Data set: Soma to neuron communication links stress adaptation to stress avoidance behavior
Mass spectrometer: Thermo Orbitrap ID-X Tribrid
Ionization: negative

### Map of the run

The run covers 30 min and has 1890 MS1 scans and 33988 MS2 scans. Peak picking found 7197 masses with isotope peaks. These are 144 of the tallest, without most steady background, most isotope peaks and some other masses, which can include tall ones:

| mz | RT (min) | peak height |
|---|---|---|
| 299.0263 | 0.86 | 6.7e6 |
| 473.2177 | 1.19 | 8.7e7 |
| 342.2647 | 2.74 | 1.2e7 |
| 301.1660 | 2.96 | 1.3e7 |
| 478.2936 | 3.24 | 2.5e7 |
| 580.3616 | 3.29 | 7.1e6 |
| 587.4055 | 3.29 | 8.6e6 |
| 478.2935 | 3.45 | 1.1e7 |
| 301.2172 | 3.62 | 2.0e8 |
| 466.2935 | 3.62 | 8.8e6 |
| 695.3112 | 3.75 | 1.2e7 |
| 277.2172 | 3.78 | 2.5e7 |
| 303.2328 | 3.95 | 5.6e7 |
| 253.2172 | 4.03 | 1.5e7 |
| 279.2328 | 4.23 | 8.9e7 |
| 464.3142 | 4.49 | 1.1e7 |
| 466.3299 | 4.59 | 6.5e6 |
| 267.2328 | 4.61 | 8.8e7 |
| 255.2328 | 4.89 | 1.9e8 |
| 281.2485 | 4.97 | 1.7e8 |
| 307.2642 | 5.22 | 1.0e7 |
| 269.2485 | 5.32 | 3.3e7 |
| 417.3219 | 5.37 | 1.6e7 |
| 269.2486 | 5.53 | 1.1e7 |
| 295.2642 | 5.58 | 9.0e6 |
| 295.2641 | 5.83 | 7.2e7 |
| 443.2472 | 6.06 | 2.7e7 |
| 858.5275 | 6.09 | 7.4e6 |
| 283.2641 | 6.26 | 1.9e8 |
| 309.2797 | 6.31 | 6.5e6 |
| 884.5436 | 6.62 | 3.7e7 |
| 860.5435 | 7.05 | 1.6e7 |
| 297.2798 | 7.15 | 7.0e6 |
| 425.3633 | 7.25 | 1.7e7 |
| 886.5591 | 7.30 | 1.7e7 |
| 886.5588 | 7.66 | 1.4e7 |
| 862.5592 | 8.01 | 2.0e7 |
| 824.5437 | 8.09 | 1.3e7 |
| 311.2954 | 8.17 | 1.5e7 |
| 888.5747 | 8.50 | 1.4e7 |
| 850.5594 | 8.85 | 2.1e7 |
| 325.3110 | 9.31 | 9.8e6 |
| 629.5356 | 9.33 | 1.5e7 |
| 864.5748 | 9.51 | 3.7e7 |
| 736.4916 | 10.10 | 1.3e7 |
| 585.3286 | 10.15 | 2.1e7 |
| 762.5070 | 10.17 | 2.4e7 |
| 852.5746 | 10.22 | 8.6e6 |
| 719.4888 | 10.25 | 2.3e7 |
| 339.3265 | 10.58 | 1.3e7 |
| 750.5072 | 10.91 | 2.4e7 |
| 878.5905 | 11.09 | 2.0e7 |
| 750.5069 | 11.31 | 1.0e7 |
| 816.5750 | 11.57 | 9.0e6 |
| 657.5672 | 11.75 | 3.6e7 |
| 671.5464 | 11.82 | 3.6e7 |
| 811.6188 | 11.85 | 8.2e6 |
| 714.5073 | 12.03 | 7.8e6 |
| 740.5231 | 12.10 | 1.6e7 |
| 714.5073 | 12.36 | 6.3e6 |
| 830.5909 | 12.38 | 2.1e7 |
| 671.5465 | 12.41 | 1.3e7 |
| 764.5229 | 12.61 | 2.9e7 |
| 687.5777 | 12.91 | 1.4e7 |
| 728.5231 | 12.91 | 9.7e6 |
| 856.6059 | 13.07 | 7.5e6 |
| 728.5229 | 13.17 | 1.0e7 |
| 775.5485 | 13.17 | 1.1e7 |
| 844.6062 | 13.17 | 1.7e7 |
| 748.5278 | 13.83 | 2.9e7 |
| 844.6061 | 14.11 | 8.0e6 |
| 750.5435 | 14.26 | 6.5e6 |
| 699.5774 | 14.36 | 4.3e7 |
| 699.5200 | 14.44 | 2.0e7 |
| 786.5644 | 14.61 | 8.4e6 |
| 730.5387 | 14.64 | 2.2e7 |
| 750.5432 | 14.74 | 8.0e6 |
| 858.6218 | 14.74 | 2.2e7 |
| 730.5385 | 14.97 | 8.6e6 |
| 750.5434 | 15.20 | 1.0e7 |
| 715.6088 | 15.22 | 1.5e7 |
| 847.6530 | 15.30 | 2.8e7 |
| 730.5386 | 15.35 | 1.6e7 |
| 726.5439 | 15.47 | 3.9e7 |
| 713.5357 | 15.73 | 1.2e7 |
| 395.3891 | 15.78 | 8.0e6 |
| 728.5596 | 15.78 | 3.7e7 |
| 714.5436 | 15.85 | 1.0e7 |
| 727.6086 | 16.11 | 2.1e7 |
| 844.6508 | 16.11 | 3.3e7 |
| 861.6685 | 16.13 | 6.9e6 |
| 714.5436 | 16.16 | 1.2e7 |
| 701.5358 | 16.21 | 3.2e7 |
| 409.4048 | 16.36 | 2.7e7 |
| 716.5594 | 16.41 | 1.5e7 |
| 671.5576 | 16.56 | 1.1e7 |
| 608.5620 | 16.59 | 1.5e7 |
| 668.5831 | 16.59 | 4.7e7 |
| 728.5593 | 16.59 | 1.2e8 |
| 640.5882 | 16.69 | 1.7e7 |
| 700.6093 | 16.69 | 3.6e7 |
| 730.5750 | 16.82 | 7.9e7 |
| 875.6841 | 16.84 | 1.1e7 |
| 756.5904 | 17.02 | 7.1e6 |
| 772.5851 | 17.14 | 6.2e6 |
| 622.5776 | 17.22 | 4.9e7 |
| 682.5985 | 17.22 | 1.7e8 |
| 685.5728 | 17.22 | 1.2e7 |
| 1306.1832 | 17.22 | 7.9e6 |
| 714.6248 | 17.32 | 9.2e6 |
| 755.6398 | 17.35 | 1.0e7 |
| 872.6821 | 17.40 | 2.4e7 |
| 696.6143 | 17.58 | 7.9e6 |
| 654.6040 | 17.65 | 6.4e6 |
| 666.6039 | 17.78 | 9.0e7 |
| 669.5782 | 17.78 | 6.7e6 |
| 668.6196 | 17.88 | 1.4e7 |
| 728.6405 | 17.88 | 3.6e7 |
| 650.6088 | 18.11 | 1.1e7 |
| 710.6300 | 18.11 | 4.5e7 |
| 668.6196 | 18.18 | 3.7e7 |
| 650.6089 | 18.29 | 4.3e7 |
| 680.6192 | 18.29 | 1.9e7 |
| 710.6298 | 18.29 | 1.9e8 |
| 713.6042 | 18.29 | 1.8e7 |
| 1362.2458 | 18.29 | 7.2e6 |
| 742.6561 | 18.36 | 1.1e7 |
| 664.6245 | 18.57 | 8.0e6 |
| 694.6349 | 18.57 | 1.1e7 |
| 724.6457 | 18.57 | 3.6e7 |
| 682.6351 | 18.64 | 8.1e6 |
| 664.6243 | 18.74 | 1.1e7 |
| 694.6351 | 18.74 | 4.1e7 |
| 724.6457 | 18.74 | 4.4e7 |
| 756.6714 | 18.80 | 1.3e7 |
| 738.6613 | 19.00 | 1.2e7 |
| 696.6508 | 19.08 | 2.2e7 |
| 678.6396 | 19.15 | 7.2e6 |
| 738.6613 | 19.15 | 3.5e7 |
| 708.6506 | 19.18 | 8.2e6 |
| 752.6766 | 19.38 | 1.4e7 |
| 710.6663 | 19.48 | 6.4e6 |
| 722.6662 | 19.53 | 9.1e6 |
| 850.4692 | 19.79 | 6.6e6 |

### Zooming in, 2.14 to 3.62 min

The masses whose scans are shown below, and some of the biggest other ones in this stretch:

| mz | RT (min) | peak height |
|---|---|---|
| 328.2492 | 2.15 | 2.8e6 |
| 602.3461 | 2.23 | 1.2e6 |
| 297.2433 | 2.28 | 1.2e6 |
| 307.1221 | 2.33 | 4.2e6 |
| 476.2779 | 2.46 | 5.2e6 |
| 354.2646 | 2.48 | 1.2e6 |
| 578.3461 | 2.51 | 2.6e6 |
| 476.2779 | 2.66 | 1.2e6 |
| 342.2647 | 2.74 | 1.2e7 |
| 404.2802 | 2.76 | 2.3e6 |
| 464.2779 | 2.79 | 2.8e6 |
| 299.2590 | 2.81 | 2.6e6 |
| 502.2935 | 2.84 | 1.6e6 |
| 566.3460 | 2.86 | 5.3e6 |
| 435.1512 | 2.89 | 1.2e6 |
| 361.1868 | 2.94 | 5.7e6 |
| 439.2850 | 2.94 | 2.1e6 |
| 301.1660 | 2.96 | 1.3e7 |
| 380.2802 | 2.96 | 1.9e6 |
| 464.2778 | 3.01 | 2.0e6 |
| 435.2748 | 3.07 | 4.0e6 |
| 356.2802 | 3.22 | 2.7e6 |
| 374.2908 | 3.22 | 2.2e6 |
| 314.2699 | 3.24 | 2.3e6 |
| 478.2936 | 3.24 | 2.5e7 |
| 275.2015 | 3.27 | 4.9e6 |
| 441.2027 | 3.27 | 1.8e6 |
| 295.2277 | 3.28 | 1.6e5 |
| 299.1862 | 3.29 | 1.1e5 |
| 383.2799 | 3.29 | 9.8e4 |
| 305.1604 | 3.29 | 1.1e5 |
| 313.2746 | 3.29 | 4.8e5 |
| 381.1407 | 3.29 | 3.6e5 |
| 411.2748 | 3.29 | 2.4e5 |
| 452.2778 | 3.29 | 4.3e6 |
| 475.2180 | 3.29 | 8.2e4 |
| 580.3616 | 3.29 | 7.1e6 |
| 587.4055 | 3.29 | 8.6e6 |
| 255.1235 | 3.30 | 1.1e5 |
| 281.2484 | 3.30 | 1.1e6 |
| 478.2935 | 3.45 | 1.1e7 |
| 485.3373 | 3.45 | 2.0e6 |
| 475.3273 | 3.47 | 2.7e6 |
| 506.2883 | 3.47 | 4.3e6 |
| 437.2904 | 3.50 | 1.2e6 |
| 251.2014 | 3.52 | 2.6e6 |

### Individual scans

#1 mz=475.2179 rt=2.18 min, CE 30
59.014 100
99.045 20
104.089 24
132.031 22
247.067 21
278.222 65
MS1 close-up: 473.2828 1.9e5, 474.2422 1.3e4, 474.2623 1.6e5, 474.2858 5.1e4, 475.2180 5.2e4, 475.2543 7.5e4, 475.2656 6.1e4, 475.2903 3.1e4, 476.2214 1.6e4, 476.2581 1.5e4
Ion formula C22H35O11-; adduct and structure open. Another ion of the same compound would help confirm this.
Peaks: 59.014: C2H3O2- | 99.045: C5H7O2- | 247.067: C6H15O10-

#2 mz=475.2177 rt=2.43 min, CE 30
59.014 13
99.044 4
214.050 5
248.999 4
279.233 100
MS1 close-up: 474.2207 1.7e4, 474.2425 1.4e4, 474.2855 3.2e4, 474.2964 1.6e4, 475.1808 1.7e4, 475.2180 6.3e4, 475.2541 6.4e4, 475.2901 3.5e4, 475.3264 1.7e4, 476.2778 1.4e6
Ion formula probably C22H35O11-. Another ion of the same compound would help confirm this. The spectrum may be mixed.
Peaks: 59.014: C2H3O2- | 99.044: C5H7O2- | 279.233: C18H31O2-

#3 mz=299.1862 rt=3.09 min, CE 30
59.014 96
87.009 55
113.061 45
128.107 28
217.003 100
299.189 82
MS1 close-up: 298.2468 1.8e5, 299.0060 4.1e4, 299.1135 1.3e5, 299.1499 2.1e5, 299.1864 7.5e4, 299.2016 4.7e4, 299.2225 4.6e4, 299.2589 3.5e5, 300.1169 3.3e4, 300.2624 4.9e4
Ion formula probably C16H27O5-. A better scan would help confirm this. The spectrum may be mixed.
Peaks: 59.014: C2H3O2- | 87.009: C3H3O3- | 113.061: C6H9O2- | 299.189: C16H27O5- (precursor)

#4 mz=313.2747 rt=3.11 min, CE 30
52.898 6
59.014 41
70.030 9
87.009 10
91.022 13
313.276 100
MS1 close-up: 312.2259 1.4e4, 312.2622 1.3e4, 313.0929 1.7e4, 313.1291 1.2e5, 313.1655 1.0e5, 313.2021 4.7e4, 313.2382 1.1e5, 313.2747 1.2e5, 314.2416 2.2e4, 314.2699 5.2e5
Ion formula probably C19H37O3-. A better scan would help confirm this. The spectrum may be mixed.
Peaks: 59.014: C2H3O2- | 87.009: C3H3O3- | 313.276: C19H37O3- (precursor)

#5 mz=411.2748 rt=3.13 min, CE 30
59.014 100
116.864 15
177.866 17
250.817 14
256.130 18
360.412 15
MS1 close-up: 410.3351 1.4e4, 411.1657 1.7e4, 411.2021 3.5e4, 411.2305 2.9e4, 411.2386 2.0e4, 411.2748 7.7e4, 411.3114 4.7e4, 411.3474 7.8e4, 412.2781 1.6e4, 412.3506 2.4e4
Ion formula probably C23H39O6-. The spectrum may be mixed.
Peaks: 59.014: C2H3O2-

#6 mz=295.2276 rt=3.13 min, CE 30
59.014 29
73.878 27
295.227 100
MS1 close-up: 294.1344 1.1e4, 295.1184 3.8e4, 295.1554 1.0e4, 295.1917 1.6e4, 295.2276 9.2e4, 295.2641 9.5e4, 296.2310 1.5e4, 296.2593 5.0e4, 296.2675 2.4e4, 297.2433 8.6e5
Ion formula C18H31O3-; adduct and structure open. Another ion of the same compound would help confirm this.
Peaks: 59.014: C2H3O2- | 295.227: C18H31O3- (precursor)

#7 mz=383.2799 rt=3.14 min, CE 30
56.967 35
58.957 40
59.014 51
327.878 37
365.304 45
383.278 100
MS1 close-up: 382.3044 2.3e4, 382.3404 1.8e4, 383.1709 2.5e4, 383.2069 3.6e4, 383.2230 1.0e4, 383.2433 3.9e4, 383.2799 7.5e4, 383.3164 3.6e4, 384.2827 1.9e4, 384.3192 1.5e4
Ion formula C22H39O5-; adduct and structure open. Some main peaks are unassigned, so the spectrum may be mixed. The spectrum may be mixed.

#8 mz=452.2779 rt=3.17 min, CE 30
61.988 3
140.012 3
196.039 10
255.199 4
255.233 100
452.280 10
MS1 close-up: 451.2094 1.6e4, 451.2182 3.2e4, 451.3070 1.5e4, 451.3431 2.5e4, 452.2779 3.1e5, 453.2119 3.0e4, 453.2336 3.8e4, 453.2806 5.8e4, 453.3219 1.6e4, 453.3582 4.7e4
lysophosphatidylethanolamine; LPE 16:0; C21H44NO7P; [M-H]-. The spectrum gives chain length, not branching or attachment site.
Peaks: 196.039: C5H11NO5P- | 255.233: C16H31O2- | 452.280: C21H43NO7P- (precursor)

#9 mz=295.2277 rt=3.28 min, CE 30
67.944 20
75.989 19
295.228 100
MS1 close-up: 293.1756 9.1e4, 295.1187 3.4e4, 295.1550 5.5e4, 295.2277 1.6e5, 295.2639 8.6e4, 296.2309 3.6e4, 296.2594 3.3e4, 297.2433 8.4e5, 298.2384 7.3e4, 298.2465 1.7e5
Ion formula probably C18H31O3-. Another ion of the same compound would help confirm this. The spectrum may be mixed.

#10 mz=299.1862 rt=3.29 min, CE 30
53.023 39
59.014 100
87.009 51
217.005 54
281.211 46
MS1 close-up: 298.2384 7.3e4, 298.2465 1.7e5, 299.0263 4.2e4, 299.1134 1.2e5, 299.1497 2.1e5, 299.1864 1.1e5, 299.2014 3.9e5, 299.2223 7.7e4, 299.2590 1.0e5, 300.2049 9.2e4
Ion formula probably C16H27O5-. The spectrum may be mixed.
Peaks: 59.014: C2H3O2- | 87.009: C3H3O3-

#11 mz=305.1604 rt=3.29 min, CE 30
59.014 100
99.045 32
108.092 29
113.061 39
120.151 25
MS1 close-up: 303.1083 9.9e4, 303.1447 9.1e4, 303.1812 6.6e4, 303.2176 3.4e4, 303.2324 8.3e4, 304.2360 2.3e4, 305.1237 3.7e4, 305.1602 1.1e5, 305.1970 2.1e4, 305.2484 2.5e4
Ion formula probably C14H25O7-.
Peaks: 59.014: C2H3O2- | 99.045: C5H7O2- | 113.061: C6H9O2-

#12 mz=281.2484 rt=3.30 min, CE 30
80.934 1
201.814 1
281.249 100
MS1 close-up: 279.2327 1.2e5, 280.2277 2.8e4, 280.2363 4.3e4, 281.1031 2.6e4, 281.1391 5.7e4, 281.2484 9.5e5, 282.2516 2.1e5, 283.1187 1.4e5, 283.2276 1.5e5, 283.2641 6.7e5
Ion formula probably C18H33O2-. A better scan would help confirm this.

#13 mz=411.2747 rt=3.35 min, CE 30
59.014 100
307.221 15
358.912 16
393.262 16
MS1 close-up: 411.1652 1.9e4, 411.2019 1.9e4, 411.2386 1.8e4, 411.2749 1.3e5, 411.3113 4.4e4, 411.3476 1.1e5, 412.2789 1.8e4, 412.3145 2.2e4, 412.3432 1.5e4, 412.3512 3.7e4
Ion formula C23H39O6-; adduct and structure open.
Peaks: 59.014: C2H3O2-

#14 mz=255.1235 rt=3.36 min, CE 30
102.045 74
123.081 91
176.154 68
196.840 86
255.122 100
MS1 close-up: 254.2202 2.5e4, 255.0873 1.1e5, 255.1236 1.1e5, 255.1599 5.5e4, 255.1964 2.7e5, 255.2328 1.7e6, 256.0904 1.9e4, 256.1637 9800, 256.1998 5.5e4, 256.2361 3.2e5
Ion formula probably C13H19O5-. A better scan would help confirm this. The spectrum may be mixed.

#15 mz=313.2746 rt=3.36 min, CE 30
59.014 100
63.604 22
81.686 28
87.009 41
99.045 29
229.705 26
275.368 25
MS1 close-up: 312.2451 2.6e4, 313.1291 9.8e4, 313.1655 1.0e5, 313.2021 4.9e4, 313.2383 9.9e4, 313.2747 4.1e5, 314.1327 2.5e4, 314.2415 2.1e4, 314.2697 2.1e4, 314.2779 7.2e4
Ion formula probably C19H37O3-. A better scan would help confirm this.
Peaks: 59.014: C2H3O2- | 87.009: C3H3O3- | 99.045: C5H7O2-

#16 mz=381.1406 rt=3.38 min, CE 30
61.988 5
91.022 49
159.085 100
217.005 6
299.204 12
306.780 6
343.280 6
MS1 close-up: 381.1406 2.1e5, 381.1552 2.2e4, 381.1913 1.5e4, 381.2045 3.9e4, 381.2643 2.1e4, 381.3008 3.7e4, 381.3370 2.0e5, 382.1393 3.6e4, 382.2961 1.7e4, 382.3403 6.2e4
Ranked ion formulas (unconfirmed): C19H26ClN2O2S-, score 0.11. The spectrum may be mixed.

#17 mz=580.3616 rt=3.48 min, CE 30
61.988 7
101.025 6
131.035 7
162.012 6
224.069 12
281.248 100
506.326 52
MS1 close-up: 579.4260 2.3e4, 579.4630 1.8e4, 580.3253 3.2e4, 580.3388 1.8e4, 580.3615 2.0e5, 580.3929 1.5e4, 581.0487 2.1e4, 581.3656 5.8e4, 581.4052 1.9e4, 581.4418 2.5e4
Ion formula C28H55NO9P-; adduct and structure open. Likely class: Glycerophospholipids.
Peaks: 101.025: C4H5O3- | 131.035: C5H7O4- | 224.069: C7H15NO5P- | 281.248: C18H33O2- | 506.326: C25H49NO7P- (loss of C3H6O2)

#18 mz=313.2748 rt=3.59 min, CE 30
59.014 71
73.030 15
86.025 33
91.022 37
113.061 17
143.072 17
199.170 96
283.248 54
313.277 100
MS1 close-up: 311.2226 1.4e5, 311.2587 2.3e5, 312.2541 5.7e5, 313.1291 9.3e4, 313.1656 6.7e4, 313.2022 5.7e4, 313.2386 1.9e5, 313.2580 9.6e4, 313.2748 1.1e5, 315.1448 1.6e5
No confident match or formula. The spectrum may be mixed.

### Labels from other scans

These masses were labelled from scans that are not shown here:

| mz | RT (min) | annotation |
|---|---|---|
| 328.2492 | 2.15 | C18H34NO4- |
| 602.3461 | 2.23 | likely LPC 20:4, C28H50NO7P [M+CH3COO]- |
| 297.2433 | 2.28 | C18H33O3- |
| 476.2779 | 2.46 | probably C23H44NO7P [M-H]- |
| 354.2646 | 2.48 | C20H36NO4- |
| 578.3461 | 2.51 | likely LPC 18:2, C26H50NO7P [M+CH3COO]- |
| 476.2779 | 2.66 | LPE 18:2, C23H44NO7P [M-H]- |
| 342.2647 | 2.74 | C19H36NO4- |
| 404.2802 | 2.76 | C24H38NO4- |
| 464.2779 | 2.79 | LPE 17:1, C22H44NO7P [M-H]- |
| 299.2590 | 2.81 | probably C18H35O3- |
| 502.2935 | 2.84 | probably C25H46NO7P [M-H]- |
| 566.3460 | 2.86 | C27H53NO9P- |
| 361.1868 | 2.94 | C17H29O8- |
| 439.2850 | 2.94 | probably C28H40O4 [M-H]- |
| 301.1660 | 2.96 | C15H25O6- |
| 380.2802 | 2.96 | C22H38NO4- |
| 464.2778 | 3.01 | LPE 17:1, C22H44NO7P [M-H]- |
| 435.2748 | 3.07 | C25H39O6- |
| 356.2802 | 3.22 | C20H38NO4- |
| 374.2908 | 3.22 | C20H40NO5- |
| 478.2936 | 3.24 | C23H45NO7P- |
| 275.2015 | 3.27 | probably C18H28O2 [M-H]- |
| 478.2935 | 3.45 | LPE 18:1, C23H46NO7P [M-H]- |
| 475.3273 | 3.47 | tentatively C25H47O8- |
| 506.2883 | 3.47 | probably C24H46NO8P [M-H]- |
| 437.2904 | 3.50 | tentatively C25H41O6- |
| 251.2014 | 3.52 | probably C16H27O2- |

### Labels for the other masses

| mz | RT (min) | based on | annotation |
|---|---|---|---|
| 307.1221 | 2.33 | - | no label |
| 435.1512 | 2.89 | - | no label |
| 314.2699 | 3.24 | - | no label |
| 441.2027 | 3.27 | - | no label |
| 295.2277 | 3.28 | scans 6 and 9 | probably C18H31O3- |
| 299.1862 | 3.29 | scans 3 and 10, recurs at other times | tentatively C16H27O5- (the spectrum may be mixed) (perhaps background, or a peak's tail) |
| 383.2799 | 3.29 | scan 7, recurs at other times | probably C22H39O5- (the spectrum may be mixed) (perhaps background, or a peak's tail) |
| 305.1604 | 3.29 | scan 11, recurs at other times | tentatively C14H25O7- (perhaps background, or a peak's tail) |
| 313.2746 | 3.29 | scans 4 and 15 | tentatively C19H37O3- (the spectrum may be mixed) |
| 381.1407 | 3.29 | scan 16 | no label |
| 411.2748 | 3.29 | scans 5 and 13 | tentatively C23H39O6- (the spectrum may be mixed) |
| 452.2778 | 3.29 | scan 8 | LPE 16:0, C21H44NO7P [M-H]- |
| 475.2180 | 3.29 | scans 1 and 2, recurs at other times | probably C22H35O11- (perhaps background, or a peak's tail) |
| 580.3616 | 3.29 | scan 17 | C28H55NO9P- |
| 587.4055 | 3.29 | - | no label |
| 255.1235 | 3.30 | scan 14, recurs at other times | tentatively C13H19O5- (the spectrum may be mixed) (perhaps background, or a peak's tail) |
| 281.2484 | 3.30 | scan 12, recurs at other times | tentatively C18H33O2- (perhaps background, or a peak's tail) |
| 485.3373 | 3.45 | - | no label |